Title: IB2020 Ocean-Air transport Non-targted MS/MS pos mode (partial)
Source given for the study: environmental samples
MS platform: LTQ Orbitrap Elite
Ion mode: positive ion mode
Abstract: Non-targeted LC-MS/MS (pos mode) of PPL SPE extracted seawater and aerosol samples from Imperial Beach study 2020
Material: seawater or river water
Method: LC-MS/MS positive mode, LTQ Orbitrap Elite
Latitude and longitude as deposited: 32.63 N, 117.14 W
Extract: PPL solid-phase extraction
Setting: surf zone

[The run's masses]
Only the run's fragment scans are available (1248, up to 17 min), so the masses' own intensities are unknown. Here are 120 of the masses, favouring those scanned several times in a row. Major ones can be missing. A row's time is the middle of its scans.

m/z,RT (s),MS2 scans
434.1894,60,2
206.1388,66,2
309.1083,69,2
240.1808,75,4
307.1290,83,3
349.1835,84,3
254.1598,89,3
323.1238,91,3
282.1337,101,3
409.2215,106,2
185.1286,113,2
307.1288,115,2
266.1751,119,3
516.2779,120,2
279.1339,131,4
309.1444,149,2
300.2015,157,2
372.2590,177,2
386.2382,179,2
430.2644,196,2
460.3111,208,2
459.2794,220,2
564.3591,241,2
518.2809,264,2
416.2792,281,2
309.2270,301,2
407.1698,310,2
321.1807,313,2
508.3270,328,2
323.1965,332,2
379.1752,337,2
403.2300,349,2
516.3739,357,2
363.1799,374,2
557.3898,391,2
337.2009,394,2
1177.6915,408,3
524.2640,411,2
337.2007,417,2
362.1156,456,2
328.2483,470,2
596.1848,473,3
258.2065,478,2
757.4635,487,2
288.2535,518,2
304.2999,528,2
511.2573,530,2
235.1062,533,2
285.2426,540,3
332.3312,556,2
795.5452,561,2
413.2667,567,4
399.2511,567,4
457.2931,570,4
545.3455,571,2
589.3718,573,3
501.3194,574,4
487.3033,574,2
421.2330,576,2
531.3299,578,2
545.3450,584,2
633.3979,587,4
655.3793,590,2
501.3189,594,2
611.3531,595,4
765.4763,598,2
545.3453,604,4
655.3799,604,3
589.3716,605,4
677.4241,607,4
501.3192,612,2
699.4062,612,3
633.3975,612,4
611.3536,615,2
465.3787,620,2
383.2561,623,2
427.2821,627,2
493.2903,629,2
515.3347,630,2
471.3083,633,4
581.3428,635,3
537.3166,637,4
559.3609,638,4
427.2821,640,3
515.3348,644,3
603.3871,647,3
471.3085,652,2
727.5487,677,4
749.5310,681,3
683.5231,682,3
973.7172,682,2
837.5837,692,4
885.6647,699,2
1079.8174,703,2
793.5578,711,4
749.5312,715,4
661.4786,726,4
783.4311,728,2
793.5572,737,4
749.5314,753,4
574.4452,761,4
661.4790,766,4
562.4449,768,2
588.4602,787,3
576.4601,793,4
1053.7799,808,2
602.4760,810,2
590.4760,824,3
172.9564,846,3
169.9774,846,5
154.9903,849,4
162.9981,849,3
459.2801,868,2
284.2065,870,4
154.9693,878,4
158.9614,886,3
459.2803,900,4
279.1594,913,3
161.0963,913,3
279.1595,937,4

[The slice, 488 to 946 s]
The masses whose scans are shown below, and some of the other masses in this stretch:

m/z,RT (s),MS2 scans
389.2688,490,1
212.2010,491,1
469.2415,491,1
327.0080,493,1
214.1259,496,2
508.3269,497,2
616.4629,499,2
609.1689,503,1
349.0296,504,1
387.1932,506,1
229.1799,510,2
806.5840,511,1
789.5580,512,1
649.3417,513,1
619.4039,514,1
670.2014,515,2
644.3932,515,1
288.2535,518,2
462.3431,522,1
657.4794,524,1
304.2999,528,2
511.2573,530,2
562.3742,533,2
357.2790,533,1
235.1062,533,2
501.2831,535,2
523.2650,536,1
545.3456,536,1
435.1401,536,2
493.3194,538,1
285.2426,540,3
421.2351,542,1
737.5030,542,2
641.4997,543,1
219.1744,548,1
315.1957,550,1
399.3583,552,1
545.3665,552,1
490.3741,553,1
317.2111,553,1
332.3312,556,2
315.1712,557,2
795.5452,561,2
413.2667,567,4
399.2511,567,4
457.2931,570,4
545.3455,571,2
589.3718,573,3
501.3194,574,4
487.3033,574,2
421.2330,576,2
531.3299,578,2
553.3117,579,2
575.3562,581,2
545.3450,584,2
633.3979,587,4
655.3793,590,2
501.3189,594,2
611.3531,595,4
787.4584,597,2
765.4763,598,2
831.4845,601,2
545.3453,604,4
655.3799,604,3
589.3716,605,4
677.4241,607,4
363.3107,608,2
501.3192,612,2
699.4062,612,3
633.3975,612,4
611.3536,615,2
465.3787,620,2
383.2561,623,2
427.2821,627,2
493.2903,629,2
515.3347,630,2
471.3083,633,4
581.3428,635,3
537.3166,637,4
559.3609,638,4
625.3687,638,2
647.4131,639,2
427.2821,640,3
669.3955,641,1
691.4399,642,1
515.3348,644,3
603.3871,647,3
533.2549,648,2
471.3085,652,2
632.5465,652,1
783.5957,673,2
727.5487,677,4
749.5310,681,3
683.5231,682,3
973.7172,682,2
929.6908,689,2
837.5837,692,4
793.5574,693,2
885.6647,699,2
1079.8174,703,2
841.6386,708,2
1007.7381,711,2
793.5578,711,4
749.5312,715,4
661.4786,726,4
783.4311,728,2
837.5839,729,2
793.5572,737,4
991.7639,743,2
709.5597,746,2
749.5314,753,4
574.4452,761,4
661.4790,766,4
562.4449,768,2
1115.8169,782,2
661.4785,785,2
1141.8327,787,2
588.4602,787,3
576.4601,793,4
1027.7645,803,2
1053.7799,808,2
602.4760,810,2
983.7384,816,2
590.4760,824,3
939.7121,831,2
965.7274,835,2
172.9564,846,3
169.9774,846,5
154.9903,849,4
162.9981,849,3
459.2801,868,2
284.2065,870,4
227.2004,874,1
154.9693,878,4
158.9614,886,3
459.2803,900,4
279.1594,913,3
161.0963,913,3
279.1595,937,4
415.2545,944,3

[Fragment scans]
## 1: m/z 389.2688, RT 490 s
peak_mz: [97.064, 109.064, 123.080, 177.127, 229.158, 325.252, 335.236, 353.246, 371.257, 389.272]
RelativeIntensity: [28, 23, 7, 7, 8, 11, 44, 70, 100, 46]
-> Tentatively 12beta-Hydroxy-3-oxochol-4-en-24-oic Acid, CC(CCC(=O)O)C1CCC2C3CCC4=CC(=O)CCC4(C)C3CC(O)C12C or a related isomer (C24H36O4, [M+H]+). Estimated probability 0.51. Likely class: Steroids and steroid derivatives.
Annotated peaks: 97.064 C6H9O+; 109.064 C7H9O+; 123.080 C8H11O+; 177.127 C12H17O+; 229.158 C16H21O+; 325.252 C23H33O+; 335.236 C24H31O+; 353.246 C24H33O2+; 371.257 C24H35O3+
Chance of each structure for C24H36O4 [M+H]+: 12beta-Hydroxy-3-oxochol-4-en-24-oic Acid, CC(CCC(=O)O)C1CCC2C3CCC4=CC(=O)CCC4(C)C3CC(O)C12C, p=0.34; 6beta-Hydroxy-3-oxochol-4-en-24-oic Acid, CC(CCC(=O)O)C1CCC2C3CC(O)C4=CC(=O)CCC4(C)C3CCC12C, p=0.05; none of these, p=0.61

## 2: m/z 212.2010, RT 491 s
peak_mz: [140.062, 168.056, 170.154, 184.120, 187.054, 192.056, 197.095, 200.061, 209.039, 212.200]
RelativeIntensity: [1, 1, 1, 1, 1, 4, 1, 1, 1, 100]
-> Ion formula probably C13H26NO+. A better scan would help confirm this.

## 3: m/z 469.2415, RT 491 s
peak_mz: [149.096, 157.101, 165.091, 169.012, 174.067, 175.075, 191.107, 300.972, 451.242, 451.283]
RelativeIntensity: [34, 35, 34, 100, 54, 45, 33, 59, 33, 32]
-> Formula: undetermined. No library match.

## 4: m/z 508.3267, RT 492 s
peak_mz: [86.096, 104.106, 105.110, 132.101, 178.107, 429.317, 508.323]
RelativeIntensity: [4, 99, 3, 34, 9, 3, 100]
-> Likely CCC=CCC=CCC=CCC=CCC=CCC(=O)OCC(O)COC(OCC[N+](C)(C)C)C(=O)[O-] or a close isomer (C28H45NO7, [M+H]+). Estimated probability 0.71.
Annotated peaks: 104.106 C5H14NO+; 132.101 C6H14NO2+; 178.107 C7H16NO4+; 508.323 C28H46NO7+ precursor

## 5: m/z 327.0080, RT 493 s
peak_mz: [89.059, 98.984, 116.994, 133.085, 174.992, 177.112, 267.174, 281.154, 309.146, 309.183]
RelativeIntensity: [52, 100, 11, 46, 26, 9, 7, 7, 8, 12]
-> Ion formula C9H19Cl3O4P+; adduct and structure open.

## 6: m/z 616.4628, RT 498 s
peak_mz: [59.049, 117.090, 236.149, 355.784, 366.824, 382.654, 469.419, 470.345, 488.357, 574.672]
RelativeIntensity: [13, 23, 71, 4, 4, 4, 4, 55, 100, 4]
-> Ion formula C30H66NO11+; adduct and structure open. A better scan would help confirm this.

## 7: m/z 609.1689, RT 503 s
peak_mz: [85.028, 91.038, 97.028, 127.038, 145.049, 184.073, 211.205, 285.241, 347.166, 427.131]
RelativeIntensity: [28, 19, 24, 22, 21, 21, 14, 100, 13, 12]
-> Low-mass fragments fit 145.049 C6H9O4+, 127.038 C6H7O3+, 97.028 C5H5O2+, 91.038 C3H7O3+, 85.028 C4H5O2+. Formula: undetermined. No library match.

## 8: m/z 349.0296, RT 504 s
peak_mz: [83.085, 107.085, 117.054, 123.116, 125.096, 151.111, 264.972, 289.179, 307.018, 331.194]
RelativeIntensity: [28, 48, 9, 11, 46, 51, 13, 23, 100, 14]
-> Losses from the precursor: C2H2O to 307.018. Low-mass fragments fit 125.096 C8H13O+, 123.116 C9H15+, 117.054 C5H9O3+, 107.085 C8H11+, 83.085 C6H11+. Formula candidates: C10H15NaO10P+ 0.27. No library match.

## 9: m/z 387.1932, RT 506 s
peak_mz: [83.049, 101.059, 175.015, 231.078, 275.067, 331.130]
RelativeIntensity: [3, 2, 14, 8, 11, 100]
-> Ion formula probably C21H32KO4+. Another ion of the same compound would help confirm this. Estimated probability 0.51.
Annotated peaks: 175.015 C8H8KO2+; 231.078 C12H16KO2+; 275.067 C13H16KO4+; 331.130 C17H24KO4+

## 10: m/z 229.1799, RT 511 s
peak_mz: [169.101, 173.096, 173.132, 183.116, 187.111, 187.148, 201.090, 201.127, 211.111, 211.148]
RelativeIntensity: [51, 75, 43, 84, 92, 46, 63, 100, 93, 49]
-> Low-mass fragments fit 173.132 C13H17+. Formula: undetermined. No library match.

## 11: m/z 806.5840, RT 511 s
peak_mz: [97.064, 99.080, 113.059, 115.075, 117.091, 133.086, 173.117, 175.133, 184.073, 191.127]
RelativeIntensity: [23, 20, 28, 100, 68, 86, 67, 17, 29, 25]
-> Likely formula C39H80O15 ([M+NH4]+, ion C39H84NO15+). Estimated probability 0.72.
Annotated peaks: 97.064 C6H9O+; 99.080 C6H11O+; 113.059 C6H9O2+; 115.075 C6H11O2+; 117.091 C6H13O2+; 133.086 C6H13O3+; 173.117 C9H17O3+; 175.133 C9H19O3+; 191.127 C9H19O4+

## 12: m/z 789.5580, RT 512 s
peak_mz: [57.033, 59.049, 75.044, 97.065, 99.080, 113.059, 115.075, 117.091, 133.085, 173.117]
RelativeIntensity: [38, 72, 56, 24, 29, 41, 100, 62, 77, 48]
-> Comes out with scan 11, and together they fit one molecule, C39H80O15, as [M+NH4]+ there and [M+H]+ here. That would make the ion C39H81O15+.
Annotated peaks: 57.033 C3H5O+; 59.049 C3H7O+; 75.044 C3H7O2+; 97.065 C6H9O+; 99.080 C6H11O+; 113.059 C6H9O2+; 115.075 C6H11O2+; 117.091 C6H13O2+; 133.085 C6H13O3+; 173.117 C9H17O3+

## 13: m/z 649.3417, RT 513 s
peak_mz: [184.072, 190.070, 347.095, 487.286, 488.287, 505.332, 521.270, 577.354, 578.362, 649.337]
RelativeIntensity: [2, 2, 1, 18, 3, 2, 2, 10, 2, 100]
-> Likely formula C29H54O14 ([M+Na]+, ion C29H54NaO14+). Estimated probability 0.93. Likely class: Glycerolipids.
Annotated peaks: 347.095 C14H19O10+; 487.286 C23H44NaO9+; 505.332 C24H50NaO9+; 649.337 C29H54NaO14+ precursor

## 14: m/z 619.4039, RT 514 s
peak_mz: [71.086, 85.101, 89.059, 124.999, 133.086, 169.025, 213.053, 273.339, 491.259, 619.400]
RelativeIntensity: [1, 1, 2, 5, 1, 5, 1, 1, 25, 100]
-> Ion formula probably C30H60NaO11+. Another ion of the same compound would help confirm this.

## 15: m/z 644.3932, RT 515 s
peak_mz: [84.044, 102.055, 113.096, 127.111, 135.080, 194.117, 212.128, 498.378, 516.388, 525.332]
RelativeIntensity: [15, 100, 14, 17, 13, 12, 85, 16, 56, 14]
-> Low-mass fragments fit 135.080 C9H11O+, 127.111 C8H15O+, 113.096 C7H13O+, 102.055 C4H8NO2+, 84.044 C4H6NO+. Formula candidates: C33H59NO9P+ 0.19. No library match.

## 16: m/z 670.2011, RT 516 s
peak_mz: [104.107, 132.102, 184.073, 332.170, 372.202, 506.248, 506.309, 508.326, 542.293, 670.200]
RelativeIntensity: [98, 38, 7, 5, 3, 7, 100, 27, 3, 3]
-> Low-mass fragments fit 132.102 C6H14NO2+, 104.107 C5H14NO+. Formula: undetermined. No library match.

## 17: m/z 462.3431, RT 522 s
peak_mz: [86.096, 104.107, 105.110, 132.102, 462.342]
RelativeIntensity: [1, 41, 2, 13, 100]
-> Tentatively LDGCC 14:0, CCCCCCCCCCCCCC(=O)OCC(O)COC(OCC[N+](C)(C)C)C(=O)[O-] or a related isomer (C24H47NO7, [M+H]+). Estimated probability 0.63.
Annotated peaks: 104.107 C5H14NO+; 132.102 C6H14NO2+; 462.342 C24H48NO7+ precursor

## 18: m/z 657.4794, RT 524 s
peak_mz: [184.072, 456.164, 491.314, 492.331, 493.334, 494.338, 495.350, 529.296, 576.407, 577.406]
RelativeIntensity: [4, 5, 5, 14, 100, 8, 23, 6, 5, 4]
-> Ion formula probably C33H69O12+. A better scan would help confirm this. Some main peaks are unassigned, so the spectrum may be mixed.

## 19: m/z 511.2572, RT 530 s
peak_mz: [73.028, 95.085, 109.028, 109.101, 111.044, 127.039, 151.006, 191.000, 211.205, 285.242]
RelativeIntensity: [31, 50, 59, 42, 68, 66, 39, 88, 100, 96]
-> Tentatively the lipid SQMG 14:0 (C23H44O11S, [M+H-H2O]+). Estimated probability 0.51.
Annotated peaks: 73.028 C3H5O2+; 95.085 C7H11+; 109.028 C6H5O2+; 109.101 C8H13+; 111.044 C6H7O2+; 127.039 C6H7O3+; 151.006 C4H7O4S+; 191.000 C6H7O5S+; 211.205 C14H27O+; 285.242 C17H33O3+

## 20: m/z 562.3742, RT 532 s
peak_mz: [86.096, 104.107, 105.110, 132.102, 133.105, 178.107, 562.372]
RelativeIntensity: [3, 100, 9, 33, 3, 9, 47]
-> Likely LDGCC 22:6, CCC=CCC=CCC=CCC=CCC=CCC=CCCC(=O)OCC(O)COC(OCC[N+](C)(C)C)C(=O)[O-] or a close isomer (C32H51NO7, [M+H]+). Estimated probability 0.80.
Annotated peaks: 104.107 C5H14NO+; 132.102 C6H14NO2+; 178.107 C7H16NO4+; 562.372 C32H52NO7+ precursor

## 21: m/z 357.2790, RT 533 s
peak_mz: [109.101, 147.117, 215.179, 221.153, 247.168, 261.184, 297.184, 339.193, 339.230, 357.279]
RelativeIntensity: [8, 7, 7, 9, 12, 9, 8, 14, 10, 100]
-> Ion formula C24H37O2+; adduct and structure open. Estimated probability 1.00. Likely class: Steroids and steroid derivatives.
Annotated peaks: 109.101 C8H13+; 147.117 C11H15+; 215.179 C16H23+; 221.153 C14H21O2+; 247.168 C16H23O2+; 261.184 C17H25O2+; 357.279 C24H37O2+ precursor

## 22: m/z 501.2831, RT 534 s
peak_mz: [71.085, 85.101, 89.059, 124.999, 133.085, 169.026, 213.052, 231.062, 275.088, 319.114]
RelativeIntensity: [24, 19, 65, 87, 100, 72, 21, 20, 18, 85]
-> Ion formula probably C27H42NaO7+. A better scan would help confirm this. Estimated probability 0.64.
Annotated peaks: 71.085 C5H11+; 85.101 C6H13+; 169.026 C9H6NaO2+; 213.052 C11H10NaO3+; 231.062 C11H12NaO4+; 275.088 C13H16NaO5+; 319.114 C15H20NaO6+

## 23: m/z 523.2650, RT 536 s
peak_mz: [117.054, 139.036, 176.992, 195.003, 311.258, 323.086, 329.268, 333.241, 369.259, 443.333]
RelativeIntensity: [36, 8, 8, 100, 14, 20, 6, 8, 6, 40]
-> Likely formula C22H45O10P ([M+Na]+, ion C22H45NaO10P+). A better scan would help confirm this. Estimated probability 0.89.
Annotated peaks: 117.054 C5H9O3+; 139.036 C5H8NaO3+; 176.992 C3H7NaO5P+; 195.003 C3H9NaO6P+; 311.258 C19H35O3+; 323.086 C10H21NaO8P+; 329.268 C19H37O4+; 333.241 C21H33O3+; 369.259 C19H38NaO5+

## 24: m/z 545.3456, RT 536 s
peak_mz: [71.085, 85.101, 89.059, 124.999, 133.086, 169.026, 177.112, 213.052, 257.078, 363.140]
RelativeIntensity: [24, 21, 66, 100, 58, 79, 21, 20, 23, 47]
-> Tentatively CCCCCCCCCCCCCOCCOCCOCCOCCOCCOCCOP(=O)(O)O or a related isomer (C25H53O10P, [M+H]+). Estimated probability 0.51. Likely class: Organic phosphoric acids and derivatives.
Annotated peaks: 71.085 C5H11+; 85.101 C6H13+; 89.059 C4H9O2+; 124.999 C2H6O4P+; 133.086 C6H13O3+; 169.026 C4H10O5P+; 177.112 C8H17O4+; 213.052 C6H14O6P+; 257.078 C8H18O7P+; 363.140 C12H28O10P+
Chance of each structure for C25H53O10P [M+H]+: CCCCCCCCCCCCCOCCOCCOCCOCCOCCOCCOP(=O)(O)O, p=0.18; CC(C)CCCCCCCCCCOCCOCCOCCOCCOCCOCCOP(=O)(O)O, p=0.08; none of these, p=0.74

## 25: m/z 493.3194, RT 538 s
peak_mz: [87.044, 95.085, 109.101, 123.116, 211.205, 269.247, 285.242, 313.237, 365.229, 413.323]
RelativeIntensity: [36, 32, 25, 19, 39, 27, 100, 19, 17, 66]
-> Low-mass fragments fit 123.116 C9H15+, 109.101 C8H13+, 95.085 C7H11+, 87.044 C4H7O2+. Formula: undetermined. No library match.

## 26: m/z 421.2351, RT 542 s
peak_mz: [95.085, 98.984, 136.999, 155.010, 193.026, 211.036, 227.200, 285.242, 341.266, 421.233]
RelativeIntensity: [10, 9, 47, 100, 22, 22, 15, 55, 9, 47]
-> Probably LPG 14:0, C20H41O9P, as [M+H-2H2O]+. Estimated probability 0.75.
Annotated peaks: 95.085 C7H11+; 98.984 H4O4P+; 136.999 C3H6O4P+; 155.010 C3H8O5P+; 193.026 C6H10O5P+; 211.036 C6H12O6P+; 227.200 C14H27O2+; 285.242 C17H33O3+; 421.233 C20H38O7P+ precursor

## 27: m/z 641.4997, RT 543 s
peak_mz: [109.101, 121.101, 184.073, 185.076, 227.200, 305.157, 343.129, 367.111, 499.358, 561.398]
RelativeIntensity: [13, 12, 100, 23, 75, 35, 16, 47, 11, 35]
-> Low-mass fragments fit 121.101 C9H13+, 109.101 C8H13+. Formula: undetermined. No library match.

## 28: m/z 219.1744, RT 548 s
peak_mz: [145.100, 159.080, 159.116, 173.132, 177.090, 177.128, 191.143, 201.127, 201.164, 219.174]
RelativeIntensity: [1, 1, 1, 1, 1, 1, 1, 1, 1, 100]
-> Ion formula C15H23O+; adduct and structure open. Estimated probability 1.00.
Annotated peaks: 145.100 C11H13+; 159.116 C12H15+; 173.132 C13H17+; 191.143 C13H19O+; 201.164 C15H21+; 219.174 C15H23O+ precursor

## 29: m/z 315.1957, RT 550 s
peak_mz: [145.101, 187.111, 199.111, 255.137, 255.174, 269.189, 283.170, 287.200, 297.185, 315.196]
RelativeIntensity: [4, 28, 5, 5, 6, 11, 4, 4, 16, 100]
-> Losses from the precursor: CO to 287.200, CH2O2 to 269.189, C2H4O2 to 255.174. Low-mass fragments fit 145.101 C11H13+. Formula: undetermined. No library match.

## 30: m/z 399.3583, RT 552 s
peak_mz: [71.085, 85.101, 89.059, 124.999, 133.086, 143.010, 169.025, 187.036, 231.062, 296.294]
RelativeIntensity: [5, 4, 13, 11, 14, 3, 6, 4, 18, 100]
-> Likely pendecamaine, CCCCCCCCCCCCCCCC(=O)NCCC[N+](C)(C)CC(=O)[O-] or a close isomer (C23H46N2O3, [M+H]+). Estimated probability 0.77. Likely class: Carboxylic acids and derivatives.
Annotated peaks: 71.085 C5H11+; 85.101 C6H13+; 296.294 C19H38NO+

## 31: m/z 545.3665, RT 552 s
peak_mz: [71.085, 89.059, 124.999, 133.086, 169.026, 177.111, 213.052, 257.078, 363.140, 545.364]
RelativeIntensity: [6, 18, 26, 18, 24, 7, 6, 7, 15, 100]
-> Ion formula probably C27H54NaO9+. Another ion of the same compound would help confirm this. Estimated probability 0.68.
Annotated peaks: 71.085 C5H11+; 89.059 C4H9O2+; 133.086 C6H13O3+; 177.111 C8H17O4+; 545.364 C27H54NaO9+ precursor

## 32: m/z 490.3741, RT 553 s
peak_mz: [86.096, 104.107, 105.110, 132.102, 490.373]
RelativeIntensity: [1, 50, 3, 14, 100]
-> Likely LDGCC 16:0, CCCCCCCCCCCCCCCC(=O)OCC(O)COC(OCC[N+](C)(C)C)C(=O)[O-] or a close isomer (C26H51NO7, [M+H]+). Estimated probability 0.84.
Annotated peaks: 104.107 C5H14NO+; 132.102 C6H14NO2+; 490.373 C26H52NO7+ precursor

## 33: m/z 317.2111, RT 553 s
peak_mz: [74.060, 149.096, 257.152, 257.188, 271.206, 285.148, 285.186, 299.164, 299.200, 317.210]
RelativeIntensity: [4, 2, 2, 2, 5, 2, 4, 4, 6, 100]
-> Likely formula C20H28O3 ([M+H]+, ion C20H29O3+). Estimated probability 0.80.
Annotated peaks: 149.096 C10H13O+; 257.152 C17H21O2+; 257.188 C18H25O+; 299.200 C20H27O2+; 317.210 C20H29O3+ precursor

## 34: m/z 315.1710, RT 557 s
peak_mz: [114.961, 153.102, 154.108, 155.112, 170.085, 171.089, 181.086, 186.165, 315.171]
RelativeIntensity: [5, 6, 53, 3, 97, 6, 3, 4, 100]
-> Low-mass fragments fit 154.108 C6H12N5+, 153.102 C8H13N2O+. Formula: undetermined. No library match.

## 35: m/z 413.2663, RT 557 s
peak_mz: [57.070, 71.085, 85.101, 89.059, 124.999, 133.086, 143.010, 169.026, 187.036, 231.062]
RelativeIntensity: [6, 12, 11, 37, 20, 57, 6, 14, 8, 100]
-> Tentatively 2-[2-(2-tridecoxyethoxy)ethoxy]ethyl dihydrogen phosphate, CCCCCCCCCCCCCOCCOCCOCCOP(=O)(O)O or a related isomer (C19H41O7P, [M+H]+). Estimated probability 0.51. Likely class: Organic phosphoric acids and derivatives.
Annotated peaks: 57.070 C4H9+; 71.085 C5H11+; 85.101 C6H13+; 89.059 C4H9O2+; 124.999 C2H6O4P+; 133.086 C6H13O3+; 143.010 C2H8O5P+; 169.026 C4H10O5P+; 187.036 C4H12O6P+; 231.062 C6H16O7P+
Chance of each structure for C19H41O7P [M+H]+: 2-[2-(2-tridecoxyethoxy)ethoxy]ethyl dihydrogen phosphate, CCCCCCCCCCCCCOCCOCCOCCOP(=O)(O)O, p=0.37; CC(C)CCCCCCCCCCOCCOCCOCCOP(=O)(O)O, p=0.23; CCCCCCCCCCCCCOP(=O)(O)OCCOCCOCCO, p=0.03; none of these, p=0.37

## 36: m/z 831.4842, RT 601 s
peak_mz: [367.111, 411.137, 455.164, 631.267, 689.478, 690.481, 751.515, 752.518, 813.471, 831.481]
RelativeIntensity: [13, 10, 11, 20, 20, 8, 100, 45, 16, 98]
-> Losses from the precursor: H2O to 813.471, HPO3 to 751.515. Formula: undetermined. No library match.

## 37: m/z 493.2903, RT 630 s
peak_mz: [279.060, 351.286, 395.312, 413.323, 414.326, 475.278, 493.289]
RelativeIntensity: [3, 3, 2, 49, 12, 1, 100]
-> Tentatively CCCCCCCCCCCCCCOCCOCCOCCOCCOP(=O)(O)O or a related isomer (C22H47O8P, [M+Na]+). Estimated probability 0.57.
Annotated peaks: 279.060 C8H17NaO7P+; 351.286 C20H40NaO3+; 413.323 C22H46NaO5+; 493.289 C22H47NaO8P+ precursor

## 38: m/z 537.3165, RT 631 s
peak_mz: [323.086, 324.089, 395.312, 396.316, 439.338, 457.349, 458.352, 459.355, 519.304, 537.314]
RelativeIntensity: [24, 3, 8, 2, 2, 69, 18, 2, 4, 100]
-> Likely formula C24H51O9P ([M+Na]+, ion C24H51NaO9P+). Estimated probability 0.79.
Annotated peaks: 323.086 C10H21NaO8P+; 395.312 C22H44NaO4+; 457.349 C24H50NaO6+; 519.304 C24H49NaO8P+; 537.314 C24H51NaO9P+ precursor
Chance of each structure for C24H51O9P [M+Na]+: CCCCCCCCCCCCCCOCCOCCOCCOCCOCCOP(=O)(O)O (in silico), p=0.19; none of these, p=0.81

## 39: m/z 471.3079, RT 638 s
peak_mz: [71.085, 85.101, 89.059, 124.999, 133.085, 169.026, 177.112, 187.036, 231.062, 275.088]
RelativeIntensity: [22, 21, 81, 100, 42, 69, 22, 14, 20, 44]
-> Appears at about the same time as scan 37, and the two masses fit one molecule, C22H47O8P, as [M+Na]+ there and [M+H]+ here. Likely CCCCCCCCCCCCCCOCCOCCOCCOCCOP(=O)(O)O or a close isomer (C22H47O8P, [M+H]+). Estimated probability 0.72. Likely class: Organic phosphoric acids and derivatives.
Annotated peaks: 71.085 C5H11+; 85.101 C6H13+; 89.059 C4H9O2+; 124.999 C2H6O4P+; 133.085 C6H13O3+; 169.026 C4H10O5P+; 177.112 C8H17O4+; 187.036 C4H12O6P+; 231.062 C6H16O7P+; 275.088 C8H20O8P+

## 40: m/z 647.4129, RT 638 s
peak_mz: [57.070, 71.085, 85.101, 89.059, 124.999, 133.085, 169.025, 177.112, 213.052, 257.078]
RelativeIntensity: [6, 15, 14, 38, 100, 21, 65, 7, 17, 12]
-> Low-mass fragments fit 133.085 C6H13O3+, 89.059 C4H9O2+, 85.101 C6H13+, 71.085 C5H11+, 57.070 C4H9+. Formula candidates: C35H60NaO9+ 0.26. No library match.

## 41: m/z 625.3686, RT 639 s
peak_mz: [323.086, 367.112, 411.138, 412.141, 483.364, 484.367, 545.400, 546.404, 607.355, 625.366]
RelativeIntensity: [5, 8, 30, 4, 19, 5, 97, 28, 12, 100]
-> Losses from the precursor: H2O to 607.355, HPO3 to 545.400. Formula candidates: C34H58O6PS+ 0.09. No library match.

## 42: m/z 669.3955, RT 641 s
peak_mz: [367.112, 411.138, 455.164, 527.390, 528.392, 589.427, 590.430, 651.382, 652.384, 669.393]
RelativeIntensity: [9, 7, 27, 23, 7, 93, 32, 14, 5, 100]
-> Losses from the precursor: H2O to 651.382, HPO3 to 589.427. Formula: undetermined. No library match.

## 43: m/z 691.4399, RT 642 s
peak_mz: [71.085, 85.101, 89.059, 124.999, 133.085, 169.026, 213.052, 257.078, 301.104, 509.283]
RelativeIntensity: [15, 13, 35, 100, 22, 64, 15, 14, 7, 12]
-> Ion formula probably C34H68KO11+. Another ion of the same compound would help confirm this. Estimated probability 0.50.
Annotated peaks: 71.085 C5H11+; 85.101 C6H13+; 89.059 C4H9O2+; 124.999 C4H6KO2+; 133.085 C6H13O3+; 169.026 C6H10KO3+; 213.052 C8H14KO4+; 257.078 C10H18KO5+; 301.104 C12H22KO6+

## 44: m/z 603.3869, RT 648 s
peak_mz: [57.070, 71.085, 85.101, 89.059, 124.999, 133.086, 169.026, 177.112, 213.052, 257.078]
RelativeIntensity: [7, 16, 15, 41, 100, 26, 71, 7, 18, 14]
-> Likely formula C28H59O11P ([M+H]+, ion C28H60O11P+). Estimated probability 0.83. Likely class: Organic phosphoric acids and derivatives.
Annotated peaks: 57.070 C4H9+; 71.085 C5H11+; 85.101 C6H13+; 89.059 C4H9O2+; 124.999 C2H6O4P+; 133.086 C6H13O3+; 169.026 C4H10O5P+; 177.112 C8H17O4+; 213.052 C6H14O6P+; 257.078 C8H18O7P+
Chance of each structure for C28H59O11P [M+H]+: CCCCCCCCCCCCCCOCCOCCOCCOCCOCCOCCOCCOP(=O)(O)O (in silico), p=0.13; none of these, p=0.87

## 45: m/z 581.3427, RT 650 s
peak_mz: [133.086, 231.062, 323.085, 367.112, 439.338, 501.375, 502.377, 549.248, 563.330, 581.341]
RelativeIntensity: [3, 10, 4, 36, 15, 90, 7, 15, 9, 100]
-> Tentatively CCCCCCCCCCCCCCOCCOCCOCCOCCOCCOCCOP(=O)(O)O or a related isomer (C26H55O10P, [M+Na]+). Estimated probability 0.51.
Annotated peaks: 323.085 C10H21NaO8P+; 367.112 C12H25NaO9P+; 439.338 C24H48NaO5+; 501.375 C26H54NaO7+; 563.330 C26H53NaO9P+; 581.341 C26H55NaO10P+ precursor

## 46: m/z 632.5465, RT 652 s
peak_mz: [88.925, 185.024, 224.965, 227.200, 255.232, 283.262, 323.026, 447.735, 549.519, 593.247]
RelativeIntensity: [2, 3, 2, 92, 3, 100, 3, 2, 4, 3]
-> Ion formula probably C36H74NO7+. Estimated probability 0.70. Likely class: Fatty Acyls.
Annotated peaks: 227.200 C14H27O2+; 283.262 C18H35O2+

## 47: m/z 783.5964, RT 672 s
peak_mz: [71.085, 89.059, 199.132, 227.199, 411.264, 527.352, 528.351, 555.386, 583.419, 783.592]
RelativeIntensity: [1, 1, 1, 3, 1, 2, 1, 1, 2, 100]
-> Low-mass fragments fit 89.059 C4H9O2+, 71.085 C5H11+. Formula: undetermined. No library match.

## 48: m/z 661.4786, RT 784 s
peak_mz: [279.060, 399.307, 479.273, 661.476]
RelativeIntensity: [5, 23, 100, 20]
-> Formula candidates: C34H71NaO8P+ 0.12. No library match.

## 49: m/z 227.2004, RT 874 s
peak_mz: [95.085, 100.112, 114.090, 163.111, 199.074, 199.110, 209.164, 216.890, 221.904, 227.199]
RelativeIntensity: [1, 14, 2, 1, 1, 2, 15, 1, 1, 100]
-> Low-mass fragments fit 95.085 C7H11+. Formula: undetermined. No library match.

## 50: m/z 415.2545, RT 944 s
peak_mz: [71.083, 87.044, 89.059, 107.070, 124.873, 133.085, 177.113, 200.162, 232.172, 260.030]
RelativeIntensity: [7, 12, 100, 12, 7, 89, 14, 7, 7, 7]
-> Low-mass fragments fit 133.085 C6H13O3+, 107.070 C4H11O3+, 89.059 C4H9O2+, 87.044 C4H7O2+. Formula candidates: C18H39O10+ 0.41. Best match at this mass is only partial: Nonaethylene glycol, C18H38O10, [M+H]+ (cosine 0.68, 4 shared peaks).

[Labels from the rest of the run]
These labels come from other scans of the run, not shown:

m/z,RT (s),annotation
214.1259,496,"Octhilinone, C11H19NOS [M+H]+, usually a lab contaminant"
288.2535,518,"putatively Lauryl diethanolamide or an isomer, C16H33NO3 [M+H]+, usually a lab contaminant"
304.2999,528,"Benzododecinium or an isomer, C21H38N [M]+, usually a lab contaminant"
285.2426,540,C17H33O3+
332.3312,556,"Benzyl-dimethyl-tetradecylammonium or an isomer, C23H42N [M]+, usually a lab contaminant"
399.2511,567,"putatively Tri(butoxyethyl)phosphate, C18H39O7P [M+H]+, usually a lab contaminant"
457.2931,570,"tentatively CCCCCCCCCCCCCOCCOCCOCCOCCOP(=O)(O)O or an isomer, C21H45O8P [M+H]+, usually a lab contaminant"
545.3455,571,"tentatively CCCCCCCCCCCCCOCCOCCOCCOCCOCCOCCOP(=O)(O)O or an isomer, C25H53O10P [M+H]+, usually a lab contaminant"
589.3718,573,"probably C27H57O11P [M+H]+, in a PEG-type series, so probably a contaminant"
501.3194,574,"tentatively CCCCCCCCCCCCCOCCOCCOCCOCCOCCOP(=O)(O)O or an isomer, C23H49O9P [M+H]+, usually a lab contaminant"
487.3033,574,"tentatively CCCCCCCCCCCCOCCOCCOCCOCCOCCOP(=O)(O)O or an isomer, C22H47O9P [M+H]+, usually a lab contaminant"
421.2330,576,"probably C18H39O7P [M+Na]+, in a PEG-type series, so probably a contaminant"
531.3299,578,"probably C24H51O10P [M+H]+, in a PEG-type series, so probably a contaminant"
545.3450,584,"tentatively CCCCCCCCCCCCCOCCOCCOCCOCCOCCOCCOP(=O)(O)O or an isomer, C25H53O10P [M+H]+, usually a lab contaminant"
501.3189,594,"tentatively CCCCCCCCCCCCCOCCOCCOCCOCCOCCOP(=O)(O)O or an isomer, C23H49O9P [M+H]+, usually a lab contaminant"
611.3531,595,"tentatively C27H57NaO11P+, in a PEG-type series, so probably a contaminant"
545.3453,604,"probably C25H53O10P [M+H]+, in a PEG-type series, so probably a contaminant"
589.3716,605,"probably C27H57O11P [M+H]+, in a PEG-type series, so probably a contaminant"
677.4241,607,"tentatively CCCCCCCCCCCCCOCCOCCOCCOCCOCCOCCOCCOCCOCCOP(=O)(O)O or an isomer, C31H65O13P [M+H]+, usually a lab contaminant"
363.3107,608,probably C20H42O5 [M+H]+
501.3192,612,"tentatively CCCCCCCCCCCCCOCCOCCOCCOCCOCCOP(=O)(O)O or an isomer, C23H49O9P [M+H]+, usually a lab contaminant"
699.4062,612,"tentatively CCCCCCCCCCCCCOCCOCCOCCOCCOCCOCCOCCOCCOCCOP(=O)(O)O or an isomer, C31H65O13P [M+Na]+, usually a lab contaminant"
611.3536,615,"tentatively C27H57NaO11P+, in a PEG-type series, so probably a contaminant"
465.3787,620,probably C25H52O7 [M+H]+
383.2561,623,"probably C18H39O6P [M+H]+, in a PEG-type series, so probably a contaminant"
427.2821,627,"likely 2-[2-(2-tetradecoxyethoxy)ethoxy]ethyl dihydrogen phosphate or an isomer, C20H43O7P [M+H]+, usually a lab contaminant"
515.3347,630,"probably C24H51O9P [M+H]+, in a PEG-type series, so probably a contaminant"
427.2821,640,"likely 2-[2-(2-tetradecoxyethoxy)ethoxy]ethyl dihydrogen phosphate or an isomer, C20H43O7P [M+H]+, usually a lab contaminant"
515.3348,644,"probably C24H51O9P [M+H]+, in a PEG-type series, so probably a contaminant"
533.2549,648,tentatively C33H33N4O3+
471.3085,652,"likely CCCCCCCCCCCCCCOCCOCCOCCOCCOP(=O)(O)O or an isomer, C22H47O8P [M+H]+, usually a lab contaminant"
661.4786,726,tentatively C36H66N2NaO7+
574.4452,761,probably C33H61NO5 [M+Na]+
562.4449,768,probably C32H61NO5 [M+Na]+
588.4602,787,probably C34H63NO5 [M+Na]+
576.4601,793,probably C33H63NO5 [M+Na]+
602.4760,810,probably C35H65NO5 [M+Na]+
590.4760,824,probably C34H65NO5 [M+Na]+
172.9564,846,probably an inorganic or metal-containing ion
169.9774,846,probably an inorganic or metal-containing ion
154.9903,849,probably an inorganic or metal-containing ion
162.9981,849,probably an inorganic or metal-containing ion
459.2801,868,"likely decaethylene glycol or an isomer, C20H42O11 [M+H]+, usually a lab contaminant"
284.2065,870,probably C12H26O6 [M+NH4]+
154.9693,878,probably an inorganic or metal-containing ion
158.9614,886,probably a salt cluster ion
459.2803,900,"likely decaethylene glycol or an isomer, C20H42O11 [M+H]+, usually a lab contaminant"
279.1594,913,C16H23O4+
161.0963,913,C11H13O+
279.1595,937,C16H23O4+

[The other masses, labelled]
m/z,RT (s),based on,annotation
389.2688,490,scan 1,"tentatively 12beta-Hydroxy-3-oxochol-4-en-24-oic Acid or an isomer, C24H36O4 [M+H]+"
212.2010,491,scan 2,tentatively C13H26NO+
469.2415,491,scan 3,unknown
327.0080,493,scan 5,probably C9H19Cl3O4P+
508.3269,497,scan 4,"likely CCC=CCC=CCC=CCC=CCC=CCC(=O)OCC(O)COC(OCC[N+](C)(C)C)C(=O)[O-] or an isomer, C28H45NO7 [M+H]+"
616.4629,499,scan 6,probably C30H66NO11+
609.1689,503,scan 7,unknown
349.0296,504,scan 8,unknown
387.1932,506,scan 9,tentatively C21H32KO4+
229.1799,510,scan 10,unknown
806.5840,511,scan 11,probably C39H80O15 [M+NH4]+
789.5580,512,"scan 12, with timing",probably [M+H]+ of the molecule that gives 806.5840 (C39H80O15)
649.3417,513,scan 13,probably C29H54O14 [M+Na]+
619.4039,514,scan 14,tentatively C30H60NaO11+
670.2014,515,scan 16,unknown
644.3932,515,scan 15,unknown
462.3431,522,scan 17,"tentatively LDGCC 14:0 or an isomer, C24H47NO7 [M+H]+"
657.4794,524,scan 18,tentatively C33H69O12+ (the spectrum may be mixed)
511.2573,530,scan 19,"tentatively SQMG 14:0, C23H44O11S [M+H-H2O]+"
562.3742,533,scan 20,"likely LDGCC 22:6 or an isomer, C32H51NO7 [M+H]+"
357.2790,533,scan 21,C24H37O2+
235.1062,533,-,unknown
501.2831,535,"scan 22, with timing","tentatively C27H42NaO7+, though it may just be [M+H]+ of the molecule that gives 523.2650 (C22H45O10P)"
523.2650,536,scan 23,probably C22H45O10P [M+Na]+
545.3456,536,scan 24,"tentatively CCCCCCCCCCCCCOCCOCCOCCOCCOCCOCCOP(=O)(O)O or an isomer, C25H53O10P [M+H]+, usually a lab contaminant"
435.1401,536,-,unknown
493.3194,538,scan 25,unknown
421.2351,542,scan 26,"likely LPG 14:0, C20H41O9P [M+H-2H2O]+"
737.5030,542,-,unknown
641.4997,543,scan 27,unknown
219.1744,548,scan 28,C15H23O+
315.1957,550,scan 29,unknown
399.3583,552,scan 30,"likely pendecamaine or an isomer, C23H46N2O3 [M+H]+, usually a lab contaminant"
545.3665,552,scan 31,tentatively C27H54NaO9+
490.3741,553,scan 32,"likely LDGCC 16:0 or an isomer, C26H51NO7 [M+H]+"
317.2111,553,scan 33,probably C20H28O3 [M+H]+
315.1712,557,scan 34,unknown
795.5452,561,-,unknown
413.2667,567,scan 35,"tentatively 2-[2-(2-tridecoxyethoxy)ethoxy]ethyl dihydrogen phosphate or an isomer, C19H41O7P [M+H]+, usually a lab contaminant"
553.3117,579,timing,"probably [M+Na]+ of the molecule that gives 531.3299 (C24H51O10P), in a PEG-type series, so probably a contaminant"
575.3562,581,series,"likely an ethoxylated polymer, in a series with steps of C2H4O"
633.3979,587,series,"likely an ethoxylated polymer, in a series with steps of C2H4O"
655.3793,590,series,"likely an ethoxylated polymer, in a series with steps of C2H4O"
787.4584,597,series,"likely an ethoxylated polymer, in a series with steps of C2H4O"
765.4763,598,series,"likely an ethoxylated polymer, in a series with steps of C2H4O"
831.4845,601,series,"likely an ethoxylated polymer, in a series with steps of C2H4O"
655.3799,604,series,"likely an ethoxylated polymer, in a series with steps of C2H4O"
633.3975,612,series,"likely an ethoxylated polymer, in a series with steps of C2H4O"
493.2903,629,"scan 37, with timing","probably [M+Na]+ of the molecule that gives 471.3083 (likely CCCCCCCCCCCCCCOCCOCCOCCOCCOP(=O)(O)O or an isomer), usually a lab contaminant"
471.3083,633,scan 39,"likely CCCCCCCCCCCCCCOCCOCCOCCOCCOP(=O)(O)O or an isomer, C22H47O8P [M+H]+, usually a lab contaminant"
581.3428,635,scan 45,"tentatively CCCCCCCCCCCCCCOCCOCCOCCOCCOCCOCCOP(=O)(O)O or an isomer, C26H55O10P [M+Na]+, usually a lab contaminant"
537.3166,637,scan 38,"probably C24H51O9P [M+Na]+, in a PEG-type series, so probably a contaminant"
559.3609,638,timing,"probably [M+H]+ of the molecule that gives 581.3428 (tentatively CCCCCCCCCCCCCCOCCOCCOCCOCCOCCOCCOP(=O)(O)O or an isomer), usually a lab contaminant"
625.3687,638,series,"likely an ethoxylated polymer, in a series with steps of C2H4O"
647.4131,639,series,"likely an ethoxylated polymer, in a series with steps of C2H4O"
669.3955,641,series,"likely an ethoxylated polymer, in a series with steps of C2H4O"
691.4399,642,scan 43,"tentatively C34H68KO11+, in a PEG-type series, so probably a contaminant"
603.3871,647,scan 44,"probably C28H59O11P [M+H]+, in a PEG-type series, so probably a contaminant"
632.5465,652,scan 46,tentatively C36H74NO7+
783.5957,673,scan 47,unknown
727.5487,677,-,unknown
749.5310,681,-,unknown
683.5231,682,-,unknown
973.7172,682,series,"likely an ethoxylated polymer, in a series with steps of C2H4O"
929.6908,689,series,"likely an ethoxylated polymer, in a series with steps of C2H4O"
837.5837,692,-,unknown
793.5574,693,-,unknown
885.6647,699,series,"likely an ethoxylated polymer, in a series with steps of C2H4O"
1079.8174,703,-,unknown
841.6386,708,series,"likely an ethoxylated polymer, in a series with steps of C2H4O"
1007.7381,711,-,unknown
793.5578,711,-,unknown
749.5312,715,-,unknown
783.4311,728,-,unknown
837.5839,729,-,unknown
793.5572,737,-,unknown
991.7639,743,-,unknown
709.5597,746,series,"likely an ethoxylated polymer, in a series with steps of C2H4O"
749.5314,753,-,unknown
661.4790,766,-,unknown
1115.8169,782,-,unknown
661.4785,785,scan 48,unknown
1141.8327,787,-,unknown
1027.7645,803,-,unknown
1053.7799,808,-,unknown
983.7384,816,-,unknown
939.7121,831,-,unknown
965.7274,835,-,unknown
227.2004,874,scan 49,unknown
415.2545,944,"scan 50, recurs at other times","unknown (perhaps background, or a peak's tail)"

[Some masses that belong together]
- At 511 s, 2 masses probably come from one molecule, C39H80O15: 806.5840 [M+NH4]+ and 789.5580 [M+H]+.
- At 578 s, 2 masses probably come from one molecule, C24H51O10P, in a PEG-type series, so probably a contaminant: 531.3299 [M+H]+ and 553.3117 [M+Na]+.
- At 633 s, 2 masses probably come from one molecule, likely CCCCCCCCCCCCCCOCCOCCOCCOCCOP(=O)(O)O or an isomer (C22H47O8P), usually a lab contaminant: 471.3083 [M+H]+ and 493.2903 [M+Na]+.
- At 635 s, 2 masses probably come from one molecule, tentatively CCCCCCCCCCCCCCOCCOCCOCCOCCOCCOCCOP(=O)(O)O or an isomer (C26H55O10P), usually a lab contaminant: 581.3428 [M+Na]+ and 559.3609 [M+H]+.